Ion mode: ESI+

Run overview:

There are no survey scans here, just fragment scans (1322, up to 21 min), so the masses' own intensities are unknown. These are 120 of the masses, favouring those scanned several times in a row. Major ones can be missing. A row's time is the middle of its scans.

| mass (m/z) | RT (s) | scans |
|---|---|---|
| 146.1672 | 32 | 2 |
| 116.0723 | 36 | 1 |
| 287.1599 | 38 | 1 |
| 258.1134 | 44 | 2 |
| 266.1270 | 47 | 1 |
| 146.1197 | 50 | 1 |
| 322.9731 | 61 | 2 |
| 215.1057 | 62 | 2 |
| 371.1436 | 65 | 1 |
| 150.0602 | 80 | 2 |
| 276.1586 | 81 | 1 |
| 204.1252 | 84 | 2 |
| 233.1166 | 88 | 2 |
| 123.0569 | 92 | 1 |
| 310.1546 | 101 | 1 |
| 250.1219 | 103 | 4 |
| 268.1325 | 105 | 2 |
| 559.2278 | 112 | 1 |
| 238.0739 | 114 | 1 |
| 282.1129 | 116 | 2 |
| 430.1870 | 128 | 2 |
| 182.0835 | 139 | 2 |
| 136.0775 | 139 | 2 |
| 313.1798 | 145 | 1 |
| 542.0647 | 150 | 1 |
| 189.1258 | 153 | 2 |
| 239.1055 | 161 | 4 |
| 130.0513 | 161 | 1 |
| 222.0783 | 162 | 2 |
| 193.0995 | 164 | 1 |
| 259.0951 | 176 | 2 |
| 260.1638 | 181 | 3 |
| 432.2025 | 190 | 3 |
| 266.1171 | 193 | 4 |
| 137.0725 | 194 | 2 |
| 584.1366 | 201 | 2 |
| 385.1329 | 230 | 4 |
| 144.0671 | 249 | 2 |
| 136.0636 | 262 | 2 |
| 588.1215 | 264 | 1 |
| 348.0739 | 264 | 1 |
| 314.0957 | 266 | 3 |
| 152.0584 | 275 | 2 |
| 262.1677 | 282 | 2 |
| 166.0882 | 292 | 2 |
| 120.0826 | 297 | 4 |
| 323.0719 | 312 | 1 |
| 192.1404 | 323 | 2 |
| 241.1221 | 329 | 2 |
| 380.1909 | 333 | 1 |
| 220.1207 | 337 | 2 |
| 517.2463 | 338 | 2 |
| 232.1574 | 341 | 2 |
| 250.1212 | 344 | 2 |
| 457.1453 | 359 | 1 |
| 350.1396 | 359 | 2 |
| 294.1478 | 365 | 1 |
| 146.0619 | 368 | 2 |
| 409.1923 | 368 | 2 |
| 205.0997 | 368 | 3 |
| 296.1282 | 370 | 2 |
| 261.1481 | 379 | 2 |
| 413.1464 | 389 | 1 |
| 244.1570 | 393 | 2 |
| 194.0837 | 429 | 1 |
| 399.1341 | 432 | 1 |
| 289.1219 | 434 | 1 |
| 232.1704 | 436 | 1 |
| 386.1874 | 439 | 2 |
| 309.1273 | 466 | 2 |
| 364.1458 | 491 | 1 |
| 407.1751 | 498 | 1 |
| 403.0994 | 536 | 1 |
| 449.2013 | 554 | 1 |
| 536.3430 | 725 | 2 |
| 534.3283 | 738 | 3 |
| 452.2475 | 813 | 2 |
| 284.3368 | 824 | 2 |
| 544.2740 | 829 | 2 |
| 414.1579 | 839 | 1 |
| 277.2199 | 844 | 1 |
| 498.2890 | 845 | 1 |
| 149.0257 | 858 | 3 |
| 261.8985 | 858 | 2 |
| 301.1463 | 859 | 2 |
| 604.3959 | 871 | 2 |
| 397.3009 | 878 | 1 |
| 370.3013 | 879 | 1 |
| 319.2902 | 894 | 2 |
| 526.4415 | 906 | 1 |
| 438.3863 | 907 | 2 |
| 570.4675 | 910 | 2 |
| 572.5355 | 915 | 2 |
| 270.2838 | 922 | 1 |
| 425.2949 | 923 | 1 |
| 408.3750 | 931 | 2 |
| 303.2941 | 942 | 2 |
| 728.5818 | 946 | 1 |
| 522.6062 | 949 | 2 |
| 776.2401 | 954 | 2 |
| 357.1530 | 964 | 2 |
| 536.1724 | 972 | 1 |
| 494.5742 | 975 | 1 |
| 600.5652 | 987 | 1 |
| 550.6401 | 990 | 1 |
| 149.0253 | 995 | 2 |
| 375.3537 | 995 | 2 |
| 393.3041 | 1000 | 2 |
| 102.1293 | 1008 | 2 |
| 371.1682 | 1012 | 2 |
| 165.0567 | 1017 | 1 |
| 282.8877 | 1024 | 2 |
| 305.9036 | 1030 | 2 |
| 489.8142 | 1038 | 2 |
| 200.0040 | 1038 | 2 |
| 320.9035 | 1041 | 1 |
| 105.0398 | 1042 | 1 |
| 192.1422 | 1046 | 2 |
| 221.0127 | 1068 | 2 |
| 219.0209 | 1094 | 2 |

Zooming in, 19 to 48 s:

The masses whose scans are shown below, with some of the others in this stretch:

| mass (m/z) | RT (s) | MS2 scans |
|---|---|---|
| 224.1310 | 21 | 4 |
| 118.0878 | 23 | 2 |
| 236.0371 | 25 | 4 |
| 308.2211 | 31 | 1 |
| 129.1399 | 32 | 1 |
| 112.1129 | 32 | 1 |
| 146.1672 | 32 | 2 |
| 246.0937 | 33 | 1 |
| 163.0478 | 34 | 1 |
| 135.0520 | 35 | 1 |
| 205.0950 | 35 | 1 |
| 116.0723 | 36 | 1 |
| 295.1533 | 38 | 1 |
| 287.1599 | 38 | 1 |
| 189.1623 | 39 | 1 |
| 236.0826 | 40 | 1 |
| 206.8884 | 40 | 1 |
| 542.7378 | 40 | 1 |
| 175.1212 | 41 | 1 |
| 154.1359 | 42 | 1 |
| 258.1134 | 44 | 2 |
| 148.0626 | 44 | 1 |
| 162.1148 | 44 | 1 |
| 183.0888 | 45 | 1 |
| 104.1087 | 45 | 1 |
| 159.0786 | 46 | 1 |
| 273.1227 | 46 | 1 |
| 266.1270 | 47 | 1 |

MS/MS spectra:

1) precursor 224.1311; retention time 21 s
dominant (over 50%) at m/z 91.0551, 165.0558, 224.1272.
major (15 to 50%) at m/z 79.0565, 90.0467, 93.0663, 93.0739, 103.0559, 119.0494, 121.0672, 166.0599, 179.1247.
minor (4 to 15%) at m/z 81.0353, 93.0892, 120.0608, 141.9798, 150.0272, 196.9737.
Ion formula probably C12H18NO3+.

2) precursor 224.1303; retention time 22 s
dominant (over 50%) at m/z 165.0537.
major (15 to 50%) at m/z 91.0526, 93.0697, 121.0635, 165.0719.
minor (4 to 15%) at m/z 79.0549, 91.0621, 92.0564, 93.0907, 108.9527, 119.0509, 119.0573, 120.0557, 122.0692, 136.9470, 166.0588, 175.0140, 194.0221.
Ion formula C12H18NO3+; adduct and structure open. Confidence 0.95.
Assigned peaks:
  m/z 79.0549 C6H7+
  m/z 91.0526 C7H7+
  m/z 93.0697 C7H9+
  m/z 119.0509 C8H7O+
  m/z 121.0635 C8H9O+
  m/z 165.0537 C9H9O3+

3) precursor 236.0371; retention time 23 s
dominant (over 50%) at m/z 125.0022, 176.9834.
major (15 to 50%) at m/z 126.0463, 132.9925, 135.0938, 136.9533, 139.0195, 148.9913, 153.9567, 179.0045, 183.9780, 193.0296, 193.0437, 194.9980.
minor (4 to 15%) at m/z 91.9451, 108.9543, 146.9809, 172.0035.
Losses from the precursor: HNCO to 193.0296. No formula scored well. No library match.

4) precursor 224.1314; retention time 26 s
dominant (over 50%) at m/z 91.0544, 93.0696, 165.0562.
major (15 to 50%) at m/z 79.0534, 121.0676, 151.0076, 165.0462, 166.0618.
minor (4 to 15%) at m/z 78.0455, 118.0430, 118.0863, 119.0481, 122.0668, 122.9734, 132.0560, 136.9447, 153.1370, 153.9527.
Ion formula probably C12H18NO3+. Confidence 0.82.
Assigned peaks:
  m/z 79.0534 C6H7+
  m/z 91.0544 C7H7+
  m/z 93.0696 C7H9+
  m/z 118.0863 C5H12NO2+
  m/z 119.0481 C8H7O+
  m/z 165.0562 C9H9O3+

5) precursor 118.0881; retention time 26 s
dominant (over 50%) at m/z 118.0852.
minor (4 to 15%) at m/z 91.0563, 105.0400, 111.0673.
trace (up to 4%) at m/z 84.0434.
Ion formula probably C5H12NO2+.

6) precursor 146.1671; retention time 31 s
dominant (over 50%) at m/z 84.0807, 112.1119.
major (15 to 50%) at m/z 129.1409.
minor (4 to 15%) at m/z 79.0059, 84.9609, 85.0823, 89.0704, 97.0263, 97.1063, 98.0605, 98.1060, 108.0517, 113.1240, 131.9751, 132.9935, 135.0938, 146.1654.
Ion formula C7H20N3+; adduct and structure open. Much of the strong signal is not assigned to this ion.

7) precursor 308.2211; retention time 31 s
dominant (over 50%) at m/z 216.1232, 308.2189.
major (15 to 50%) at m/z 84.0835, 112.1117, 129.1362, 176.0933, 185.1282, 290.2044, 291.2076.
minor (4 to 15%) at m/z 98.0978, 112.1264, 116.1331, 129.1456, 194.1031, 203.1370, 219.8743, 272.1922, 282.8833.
By mass alone: 112.1117 C7H14N+, 98.0978 C6H12N+. No formula scored well. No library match.

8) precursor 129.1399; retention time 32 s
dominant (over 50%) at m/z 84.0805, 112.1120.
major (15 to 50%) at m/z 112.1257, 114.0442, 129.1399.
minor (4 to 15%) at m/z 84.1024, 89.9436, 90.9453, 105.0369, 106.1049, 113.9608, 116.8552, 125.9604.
Likely formula C7H16N2 ([M+H]+, ion C7H17N2+). Confidence 0.97.
Possible structures for C7H16N2 [M+H]+ (probability):
  (1-ethylpyrrolidin-2-yl)methanamine, CCN1CCCC1CN (0.13)
  1-Methylpyrrolidine-2-ethylamine, CN1CCCC1CCN (0.12)
  1-N,1-N,2-trimethylcyclobutane-1,3-diamine, CC1C(N)CC1N(C)C (0.05)
  something else (0.70)
Assigned peaks:
  m/z 84.0805 C5H10N+
  m/z 112.1120 C7H14N+
  m/z 129.1399 C7H17N2+ precursor

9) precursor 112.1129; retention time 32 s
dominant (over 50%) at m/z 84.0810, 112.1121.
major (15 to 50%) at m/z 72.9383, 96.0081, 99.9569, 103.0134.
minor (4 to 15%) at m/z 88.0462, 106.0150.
Comes out with scan 8, and together they fit one molecule, C7H16N2, as [M+H]+ there and [M+H-NH3]+ here. So this ion is probably C7H14N+.

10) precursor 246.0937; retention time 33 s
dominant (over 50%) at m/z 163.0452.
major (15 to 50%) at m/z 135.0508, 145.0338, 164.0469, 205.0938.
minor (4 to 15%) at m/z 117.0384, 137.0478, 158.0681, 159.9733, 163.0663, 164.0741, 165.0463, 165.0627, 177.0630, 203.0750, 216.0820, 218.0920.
Losses from the precursor: CH2O to 216.0820. Formula candidates: C9H16N3O3S+ 0.12. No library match.

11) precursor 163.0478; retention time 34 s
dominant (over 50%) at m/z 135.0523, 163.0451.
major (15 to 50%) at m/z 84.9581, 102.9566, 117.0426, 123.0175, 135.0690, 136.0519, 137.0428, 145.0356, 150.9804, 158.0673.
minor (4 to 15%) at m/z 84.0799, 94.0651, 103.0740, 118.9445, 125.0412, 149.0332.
Losses from the precursor: H2O to 145.0356, CO to 135.0523. No formula scored well. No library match.

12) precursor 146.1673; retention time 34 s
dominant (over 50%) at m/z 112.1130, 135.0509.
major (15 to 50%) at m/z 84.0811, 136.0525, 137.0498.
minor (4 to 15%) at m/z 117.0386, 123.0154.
Comes out with scan 8, and the two masses fit one molecule, C7H16N2, as [M+H]+ there and [M+NH4]+ here. So this ion is probably C7H20N3+.

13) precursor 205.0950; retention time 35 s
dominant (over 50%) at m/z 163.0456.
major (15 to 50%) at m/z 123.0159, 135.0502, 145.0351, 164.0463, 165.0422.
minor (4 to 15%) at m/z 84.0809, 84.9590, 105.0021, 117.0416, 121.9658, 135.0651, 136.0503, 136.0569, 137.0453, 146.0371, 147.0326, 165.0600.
Losses from the precursor: C3H6 to 163.0456. By mass alone: 84.0809 C5H10N+. No formula scored well. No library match.

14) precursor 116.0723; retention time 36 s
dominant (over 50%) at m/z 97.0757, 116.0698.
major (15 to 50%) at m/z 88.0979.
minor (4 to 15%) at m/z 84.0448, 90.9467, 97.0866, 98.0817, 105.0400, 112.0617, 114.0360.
Ion formula probably C5H10NO2+. This scan alone may not settle the call. Much of the strong signal is not assigned to this ion.

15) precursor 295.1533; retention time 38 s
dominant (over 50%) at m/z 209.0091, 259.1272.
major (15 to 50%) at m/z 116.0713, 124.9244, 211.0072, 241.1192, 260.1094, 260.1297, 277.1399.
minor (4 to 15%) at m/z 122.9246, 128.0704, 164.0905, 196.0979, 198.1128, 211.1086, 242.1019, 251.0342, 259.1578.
Losses from the precursor: H2O to 277.1399, 3 H2O to 241.1192. By mass alone: 116.0713 C5H10NO2+. No formula scored well. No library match.

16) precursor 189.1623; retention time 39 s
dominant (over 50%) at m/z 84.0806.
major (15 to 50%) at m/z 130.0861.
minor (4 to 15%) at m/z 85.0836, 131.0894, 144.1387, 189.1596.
Ion formula C9H21N2O2+; adduct and structure open. Confidence 1.00. Class: Carboxylic acids and derivatives.
Assigned peaks:
  m/z 84.0806 C5H10N+
  m/z 130.0861 C6H12NO2+
  m/z 144.1387 C8H18NO+
  m/z 189.1596 C9H21N2O2+ precursor

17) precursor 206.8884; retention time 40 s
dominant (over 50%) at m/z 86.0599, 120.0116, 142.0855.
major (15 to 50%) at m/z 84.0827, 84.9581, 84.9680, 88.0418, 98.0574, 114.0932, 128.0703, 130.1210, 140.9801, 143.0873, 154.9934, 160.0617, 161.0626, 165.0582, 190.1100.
No formula scored well. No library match.

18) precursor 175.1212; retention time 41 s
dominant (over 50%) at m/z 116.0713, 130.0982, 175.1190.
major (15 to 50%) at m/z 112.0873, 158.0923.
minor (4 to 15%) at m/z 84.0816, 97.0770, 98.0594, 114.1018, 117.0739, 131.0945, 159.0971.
Likely Arginine, NC(N)=NCCCC(N)C(=O)O (C6H14N4O2, [M+H]+). Confidence 0.88. Class: Carboxylic acids and derivatives.
Possible structures for C6H14N4O2 [M+H]+ (probability):
  Arginine, NC(N)=NCCCC(N)C(=O)O (0.88)
  something else (0.12)
Assigned peaks:
  m/z 84.0816 C5H10N+
  m/z 97.0770 C5H9N2+
  m/z 98.0594 C5H8NO+
  m/z 112.0873 C5H10N3+
  m/z 114.1018 C5H12N3+
  m/z 116.0713 C5H10NO2+
  m/z 130.0982 C5H12N3O+
  m/z 158.0923 C6H12N3O2+
  m/z 175.1190 C6H15N4O2+ precursor

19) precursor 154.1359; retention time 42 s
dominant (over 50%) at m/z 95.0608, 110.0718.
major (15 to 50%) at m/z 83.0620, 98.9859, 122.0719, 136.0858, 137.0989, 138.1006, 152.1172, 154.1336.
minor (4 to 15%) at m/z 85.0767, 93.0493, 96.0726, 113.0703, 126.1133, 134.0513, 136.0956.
Ion formula probably C8H16N3+. Possibly formed in the source. Confidence 0.60.
Assigned peaks:
  m/z 83.0620 C4H7N2+
  m/z 85.0767 C4H9N2+
  m/z 95.0608 C5H7N2+
  m/z 110.0718 C5H8N3+
  m/z 154.1336 C8H16N3+ precursor

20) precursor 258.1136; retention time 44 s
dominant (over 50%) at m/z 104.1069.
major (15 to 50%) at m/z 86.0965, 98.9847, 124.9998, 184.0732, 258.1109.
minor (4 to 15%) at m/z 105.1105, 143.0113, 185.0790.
Ion formula C8H21NO6P+; adduct and structure open. Confidence 1.00. Class: Glycerophospholipids.
Assigned peaks:
  m/z 86.0965 C5H12N+
  m/z 98.9847 H4O4P+
  m/z 104.1069 C5H14NO+
  m/z 124.9998 C2H6O4P+
  m/z 143.0113 C2H8O5P+
  m/z 184.0732 C5H15NO4P+
  m/z 258.1109 C8H21NO6P+ precursor

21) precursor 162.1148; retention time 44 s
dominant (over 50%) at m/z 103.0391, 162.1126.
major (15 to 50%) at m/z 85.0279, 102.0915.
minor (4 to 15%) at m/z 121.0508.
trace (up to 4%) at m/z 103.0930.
Ion formula C7H16NO3+; adduct and structure open. Confidence 1.00.
Assigned peaks:
  m/z 85.0279 C4H5O2+
  m/z 102.0915 C5H12NO+
  m/z 103.0391 C4H7O3+
  m/z 162.1126 C7H16NO3+ precursor

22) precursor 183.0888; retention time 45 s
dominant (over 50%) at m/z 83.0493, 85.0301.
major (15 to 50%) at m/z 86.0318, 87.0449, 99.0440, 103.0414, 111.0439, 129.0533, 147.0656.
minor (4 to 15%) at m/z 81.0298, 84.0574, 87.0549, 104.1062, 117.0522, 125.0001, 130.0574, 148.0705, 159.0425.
Tentatively Mannitol, OCC(O)C(O)C(O)C(O)CO or a related isomer (C6H14O6, [M+H]+). Confidence 0.68. Class: Organooxygen compounds.
Assigned peaks:
  m/z 83.0493 C5H7O+
  m/z 85.0301 C4H5O2+
  m/z 87.0449 C4H7O2+
  m/z 99.0440 C5H7O2+
  m/z 111.0439 C6H7O2+
  m/z 129.0533 C6H9O3+
  m/z 147.0656 C6H11O4+

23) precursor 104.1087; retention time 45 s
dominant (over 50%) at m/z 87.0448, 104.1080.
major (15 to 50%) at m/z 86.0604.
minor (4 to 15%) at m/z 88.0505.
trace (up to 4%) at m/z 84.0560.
Ion formula probably C5H14NO+. Much of the strong signal is not assigned to this ion.

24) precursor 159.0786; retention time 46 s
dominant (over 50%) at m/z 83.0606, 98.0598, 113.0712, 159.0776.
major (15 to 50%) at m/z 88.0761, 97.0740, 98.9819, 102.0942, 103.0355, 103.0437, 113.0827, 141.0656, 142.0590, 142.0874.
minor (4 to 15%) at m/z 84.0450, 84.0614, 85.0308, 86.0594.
Ion formula probably C6H11N2O3+. Confidence 0.83.
Assigned peaks:
  m/z 83.0606 C4H7N2+
  m/z 84.0450 C4H6NO+
  m/z 86.0594 C4H8NO+
  m/z 88.0761 C4H10NO+
  m/z 98.0598 C5H8NO+
  m/z 113.0712 C5H9N2O+
  m/z 141.0656 C6H9N2O2+
  m/z 159.0776 C6H11N2O3+ precursor

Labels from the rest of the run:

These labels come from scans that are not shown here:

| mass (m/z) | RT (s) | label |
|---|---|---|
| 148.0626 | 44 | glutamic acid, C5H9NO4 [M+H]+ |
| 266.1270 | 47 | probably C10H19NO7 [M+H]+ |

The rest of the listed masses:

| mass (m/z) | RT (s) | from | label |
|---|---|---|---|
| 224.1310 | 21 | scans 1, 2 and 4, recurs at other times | tentatively C12H18NO3+ (perhaps background, or a peak's tail) |
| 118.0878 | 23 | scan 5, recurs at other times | tentatively C5H12NO2+ (perhaps background, or a peak's tail) |
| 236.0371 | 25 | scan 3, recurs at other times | unlabelled (perhaps background, or a peak's tail) |
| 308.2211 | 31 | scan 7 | unlabelled |
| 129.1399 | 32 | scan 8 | probably C7H16N2 [M+H]+ |
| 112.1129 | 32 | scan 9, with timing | probably [M+H-NH3]+ of the molecule that gives 129.1399 (C7H16N2) |
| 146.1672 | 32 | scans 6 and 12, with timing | probably [M+NH4]+ of the molecule that gives 129.1399 (C7H16N2) |
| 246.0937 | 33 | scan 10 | unlabelled |
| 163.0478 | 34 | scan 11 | unlabelled |
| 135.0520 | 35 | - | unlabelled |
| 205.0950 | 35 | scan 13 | unlabelled |
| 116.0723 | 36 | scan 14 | tentatively C5H10NO2+ (the spectrum may be mixed) |
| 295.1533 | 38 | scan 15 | unlabelled |
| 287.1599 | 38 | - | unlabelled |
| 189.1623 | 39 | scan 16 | C9H21N2O2+ |
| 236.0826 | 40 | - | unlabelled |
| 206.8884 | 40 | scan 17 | unlabelled |
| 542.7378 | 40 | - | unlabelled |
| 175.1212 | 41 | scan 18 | likely Arginine, C6H14N4O2 [M+H]+ |
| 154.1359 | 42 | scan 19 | tentatively C8H16N3+ |
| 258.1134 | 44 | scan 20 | C8H21NO6P+ |
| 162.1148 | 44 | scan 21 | C7H16NO3+ |
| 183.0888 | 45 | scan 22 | tentatively Mannitol or an isomer, C6H14O6 [M+H]+ |
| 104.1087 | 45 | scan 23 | tentatively C5H14NO+ (the spectrum may be mixed) |
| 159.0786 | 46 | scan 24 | tentatively C6H11N2O3+ |
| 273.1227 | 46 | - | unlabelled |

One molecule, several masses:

- At 32 s, 3 masses probably come from one molecule, C7H16N2: 129.1399 [M+H]+, 146.1672 [M+NH4]+ and 112.1129 [M+H-NH3]+.